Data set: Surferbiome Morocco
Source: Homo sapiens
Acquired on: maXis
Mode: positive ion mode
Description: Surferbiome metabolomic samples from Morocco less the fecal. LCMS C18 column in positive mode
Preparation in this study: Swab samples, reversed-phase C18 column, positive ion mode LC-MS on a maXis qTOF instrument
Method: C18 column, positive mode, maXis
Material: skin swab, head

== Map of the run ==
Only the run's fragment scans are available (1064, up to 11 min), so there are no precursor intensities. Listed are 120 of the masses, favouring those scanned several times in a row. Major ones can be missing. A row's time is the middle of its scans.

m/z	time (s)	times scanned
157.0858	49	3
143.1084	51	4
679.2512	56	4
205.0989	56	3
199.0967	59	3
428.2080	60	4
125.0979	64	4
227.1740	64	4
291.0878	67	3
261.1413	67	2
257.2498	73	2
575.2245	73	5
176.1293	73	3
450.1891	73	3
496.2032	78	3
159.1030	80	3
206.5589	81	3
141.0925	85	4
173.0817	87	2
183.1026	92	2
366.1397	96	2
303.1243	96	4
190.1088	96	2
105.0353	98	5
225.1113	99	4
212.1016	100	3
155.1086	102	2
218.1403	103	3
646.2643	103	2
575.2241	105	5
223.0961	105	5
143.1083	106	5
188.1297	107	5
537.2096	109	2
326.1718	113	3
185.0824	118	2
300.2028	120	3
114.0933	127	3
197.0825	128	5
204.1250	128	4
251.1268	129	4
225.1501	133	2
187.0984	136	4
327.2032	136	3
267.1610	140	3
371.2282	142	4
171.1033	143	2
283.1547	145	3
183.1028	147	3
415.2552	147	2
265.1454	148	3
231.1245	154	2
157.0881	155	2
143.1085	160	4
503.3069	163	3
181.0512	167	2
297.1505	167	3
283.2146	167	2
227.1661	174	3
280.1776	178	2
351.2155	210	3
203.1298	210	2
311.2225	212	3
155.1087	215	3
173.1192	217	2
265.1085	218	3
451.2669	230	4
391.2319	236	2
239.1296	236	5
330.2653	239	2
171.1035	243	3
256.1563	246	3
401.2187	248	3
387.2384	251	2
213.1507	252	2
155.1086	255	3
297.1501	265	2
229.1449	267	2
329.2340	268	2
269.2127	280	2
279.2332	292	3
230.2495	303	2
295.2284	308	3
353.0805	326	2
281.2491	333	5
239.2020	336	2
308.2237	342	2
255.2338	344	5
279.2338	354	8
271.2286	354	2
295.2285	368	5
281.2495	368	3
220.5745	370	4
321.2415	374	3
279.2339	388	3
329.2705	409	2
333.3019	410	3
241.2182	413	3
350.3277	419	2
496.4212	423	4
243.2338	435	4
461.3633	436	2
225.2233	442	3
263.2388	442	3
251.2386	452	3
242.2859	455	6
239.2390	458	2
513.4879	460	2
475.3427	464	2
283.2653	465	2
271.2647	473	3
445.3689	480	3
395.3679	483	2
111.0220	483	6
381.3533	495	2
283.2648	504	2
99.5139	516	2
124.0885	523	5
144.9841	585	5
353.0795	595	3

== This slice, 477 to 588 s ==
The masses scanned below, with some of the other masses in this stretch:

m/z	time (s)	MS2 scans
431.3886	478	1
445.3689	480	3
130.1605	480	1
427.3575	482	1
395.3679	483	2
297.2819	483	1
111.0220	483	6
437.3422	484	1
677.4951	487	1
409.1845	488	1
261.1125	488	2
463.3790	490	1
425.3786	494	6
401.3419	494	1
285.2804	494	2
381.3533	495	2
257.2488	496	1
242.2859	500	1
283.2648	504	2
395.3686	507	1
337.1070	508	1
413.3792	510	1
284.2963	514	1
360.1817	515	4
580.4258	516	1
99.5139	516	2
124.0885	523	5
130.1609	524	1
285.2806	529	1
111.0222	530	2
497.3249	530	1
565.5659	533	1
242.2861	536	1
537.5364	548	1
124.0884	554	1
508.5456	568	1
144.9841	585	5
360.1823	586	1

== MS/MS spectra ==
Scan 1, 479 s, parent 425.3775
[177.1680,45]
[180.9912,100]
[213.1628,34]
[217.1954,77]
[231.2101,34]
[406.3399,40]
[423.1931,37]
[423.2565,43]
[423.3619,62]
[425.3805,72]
The ion is C30H49O+. This scan alone may not settle the call. Some main peaks are unassigned, so the spectrum may be mixed.

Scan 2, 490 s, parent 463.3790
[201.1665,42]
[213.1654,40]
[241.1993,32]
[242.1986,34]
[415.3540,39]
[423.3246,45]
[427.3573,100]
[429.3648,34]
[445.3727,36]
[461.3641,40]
Precursor loses H2O to 445.3727, 2 H2O to 427.3573.

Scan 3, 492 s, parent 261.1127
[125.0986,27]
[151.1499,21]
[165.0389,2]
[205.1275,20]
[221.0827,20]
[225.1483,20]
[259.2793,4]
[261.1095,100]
Fragments with one fitting formula: 125.0986 C8H13O+.

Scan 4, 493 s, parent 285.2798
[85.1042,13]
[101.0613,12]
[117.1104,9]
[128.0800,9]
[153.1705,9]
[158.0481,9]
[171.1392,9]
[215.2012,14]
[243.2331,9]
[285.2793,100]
Best ion formula, uncertain: C18H37O2+.

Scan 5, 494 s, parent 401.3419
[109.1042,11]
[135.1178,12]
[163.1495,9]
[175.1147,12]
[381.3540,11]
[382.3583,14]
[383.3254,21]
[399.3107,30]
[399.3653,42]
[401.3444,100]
Best ion formula, uncertain: C27H45O2+. This scan alone may not settle the call.

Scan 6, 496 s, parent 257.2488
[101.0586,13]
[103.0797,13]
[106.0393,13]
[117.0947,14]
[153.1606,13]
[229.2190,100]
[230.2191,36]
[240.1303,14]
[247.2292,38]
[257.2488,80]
Tentatively Ethyl myristate, CCCCCCCCCCCCCC(=O)OCC or a related isomer (C16H32O2, [M+H]+).

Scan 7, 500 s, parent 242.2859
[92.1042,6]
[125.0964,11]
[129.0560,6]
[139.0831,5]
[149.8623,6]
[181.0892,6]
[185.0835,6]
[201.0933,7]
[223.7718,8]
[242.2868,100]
Best ion formula, uncertain: C16H36N+.

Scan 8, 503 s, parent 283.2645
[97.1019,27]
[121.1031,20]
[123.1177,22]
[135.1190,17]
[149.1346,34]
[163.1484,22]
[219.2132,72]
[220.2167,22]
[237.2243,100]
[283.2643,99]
C18H35O2+; most likely C18H34O2 as [M+H]+. No structure assigned.
Peak formulas, by exact mass: 97.1019: C7H13+ (loss of C11H22O2); 121.1031: C9H13+; 123.1177: C9H15+ (loss of C9H20O2); 135.1190: C10H15+; 149.1346: C11H17+; 219.2132: C16H27+; 237.2243: C16H29O+ (loss of C2H6O); 283.2643: C18H35O2+ precursor

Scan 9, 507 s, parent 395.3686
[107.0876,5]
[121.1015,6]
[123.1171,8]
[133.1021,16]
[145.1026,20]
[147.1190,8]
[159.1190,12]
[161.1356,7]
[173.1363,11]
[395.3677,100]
Best ion formula, uncertain: C29H47+. Likely class: Steroids and steroid derivatives.
Peak formulas, by exact mass: 107.0876: C8H11+; 121.1015: C9H13+; 123.1171: C9H15+; 133.1021: C10H13+; 145.1026: C11H13+; 147.1190: C11H15+; 159.1190: C12H15+; 395.3677: C29H47+ precursor
Chance of each structure: Ikshusterol, CCC(CCC(C)C1CCC2C3C(O)C=C4CC(O)CCC4(C)C3CCC12C)C(C)C as [M+H-2H2O]+ (0.19); Stigmast-4-ene-3,6-diol, CCC(CCC(C)C1CCC2C3CC(O)C4=CC(O)CCC4(C)C3CCC12C)C(C)C as [M+H-2H2O]+ (0.04); CCC(CCC(C)C1CCC2C3C=CC4=CC=CCC4(C)C3CCC12C)C(C)C as [M+H]+ (0.04); something else (0.73)

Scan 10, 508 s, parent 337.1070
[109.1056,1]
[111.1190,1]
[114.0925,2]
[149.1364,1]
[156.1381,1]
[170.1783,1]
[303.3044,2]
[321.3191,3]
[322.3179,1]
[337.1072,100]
Best ion formula, uncertain: C18H18NaO5+.

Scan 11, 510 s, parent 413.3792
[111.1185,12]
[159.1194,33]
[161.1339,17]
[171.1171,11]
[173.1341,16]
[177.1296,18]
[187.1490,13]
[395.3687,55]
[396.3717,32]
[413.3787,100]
The ion is C29H49O+. Likely class: Steroids and steroid derivatives.
Peak formulas, by exact mass: 111.1185: C8H15+; 159.1194: C12H15+; 161.1339: C12H17+; 171.1171: C13H15+; 173.1341: C13H17+; 177.1296: C12H17O+; 187.1490: C14H19+; 395.3687: C29H47+ (loss of H2O); 413.3787: C29H49O+ precursor

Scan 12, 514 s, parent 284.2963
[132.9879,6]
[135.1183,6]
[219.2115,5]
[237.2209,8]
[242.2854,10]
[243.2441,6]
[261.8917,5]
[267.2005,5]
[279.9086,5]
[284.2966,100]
Best ion formula, uncertain: C18H38NO+.

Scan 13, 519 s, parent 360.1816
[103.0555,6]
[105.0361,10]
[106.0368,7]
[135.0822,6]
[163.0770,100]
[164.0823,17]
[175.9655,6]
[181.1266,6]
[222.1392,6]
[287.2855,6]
Best ion formula, uncertain: C20H26NO5+.
Peak formulas, by exact mass: 103.0555: C8H7+; 105.0361: C7H5O+; 135.0822: C9H11O+; 163.0770: C10H11O2+ (loss of C10H15NO3)

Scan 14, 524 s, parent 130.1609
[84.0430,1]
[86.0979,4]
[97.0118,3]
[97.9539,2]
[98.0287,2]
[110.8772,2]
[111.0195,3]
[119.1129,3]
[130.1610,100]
Best ion formula, uncertain: C8H20N+. This scan alone may not settle the call.

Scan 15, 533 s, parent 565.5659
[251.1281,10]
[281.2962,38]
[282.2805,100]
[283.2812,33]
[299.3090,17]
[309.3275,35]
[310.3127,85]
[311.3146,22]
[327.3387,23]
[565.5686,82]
Tentatively N-[2-(hexadecanoylamino)ethyl]octadecanamide, CCCCCCCCCCCCCCCCCC(=O)NCCNC(=O)CCCCCCCCCCCCCCC or a related isomer (C36H72N2O2, [M+H]+).
Peak formulas, by exact mass: 281.2962: C18H37N2+; 282.2805: C18H36NO+; 299.3090: C18H39N2O+; 309.3275: C20H41N2+; 310.3127: C20H40NO+; 327.3387: C20H43N2O+; 565.5686: C36H73N2O2+ precursor

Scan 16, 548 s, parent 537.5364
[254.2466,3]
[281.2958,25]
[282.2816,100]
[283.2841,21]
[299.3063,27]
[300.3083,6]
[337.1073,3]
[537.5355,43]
Tentatively N-[2-(hexadecanoylamino)ethyl]hexadecanamide, CCCCCCCCCCCCCCCC(=O)NCCNC(=O)CCCCCCCCCCCCCCC or a related isomer (C34H68N2O2, [M+H]+). Likely class: Fatty Acyls.
Peak formulas, by exact mass: 281.2958: C18H37N2+; 282.2816: C18H36NO+; 299.3063: C18H39N2O+; 537.5355: C34H69N2O2+ precursor

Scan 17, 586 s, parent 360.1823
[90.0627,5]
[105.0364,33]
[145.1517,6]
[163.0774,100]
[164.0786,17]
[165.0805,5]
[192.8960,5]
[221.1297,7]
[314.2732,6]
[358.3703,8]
Best ion formula, uncertain: C20H26NO5+. This scan alone may not settle the call.
Peak formulas, by exact mass: 163.0774: C10H11O2+ (loss of C10H15NO3)

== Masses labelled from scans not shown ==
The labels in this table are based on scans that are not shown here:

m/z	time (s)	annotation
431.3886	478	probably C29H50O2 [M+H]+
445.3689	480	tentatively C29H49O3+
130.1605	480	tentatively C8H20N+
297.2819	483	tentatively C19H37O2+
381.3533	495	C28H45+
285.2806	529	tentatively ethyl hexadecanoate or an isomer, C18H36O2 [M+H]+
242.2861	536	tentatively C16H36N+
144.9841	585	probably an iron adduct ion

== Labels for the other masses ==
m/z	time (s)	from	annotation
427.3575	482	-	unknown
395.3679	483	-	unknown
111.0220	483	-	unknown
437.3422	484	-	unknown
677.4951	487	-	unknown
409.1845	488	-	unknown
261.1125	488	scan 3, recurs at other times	unknown (perhaps background, or a peak's tail)
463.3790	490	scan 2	unknown
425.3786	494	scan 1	probably C30H49O+ (the spectrum may be mixed)
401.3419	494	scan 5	tentatively C27H45O2+
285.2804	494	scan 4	tentatively C18H37O2+
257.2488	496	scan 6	tentatively Ethyl myristate or an isomer, C16H32O2 [M+H]+
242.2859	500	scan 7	tentatively C16H36N+
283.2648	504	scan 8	probably C18H34O2 [M+H]+
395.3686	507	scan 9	tentatively C29H47+
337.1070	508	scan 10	tentatively C18H18NaO5+
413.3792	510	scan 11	C29H49O+
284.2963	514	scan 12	tentatively C18H38NO+
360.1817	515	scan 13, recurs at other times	tentatively C20H26NO5+ (perhaps background, or a peak's tail)
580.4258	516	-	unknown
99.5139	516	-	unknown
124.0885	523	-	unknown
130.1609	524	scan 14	tentatively C8H20N+
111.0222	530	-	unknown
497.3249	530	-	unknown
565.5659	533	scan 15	tentatively N-[2-(hexadecanoylamino)ethyl]octadecanamide or an isomer, C36H72N2O2 [M+H]+, usually a lab contaminant
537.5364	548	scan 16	tentatively N-[2-(hexadecanoylamino)ethyl]hexadecanamide or an isomer, C34H68N2O2 [M+H]+, usually a lab contaminant
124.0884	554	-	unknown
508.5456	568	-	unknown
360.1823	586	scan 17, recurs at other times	tentatively C20H26NO5+ (perhaps background, or a peak's tail)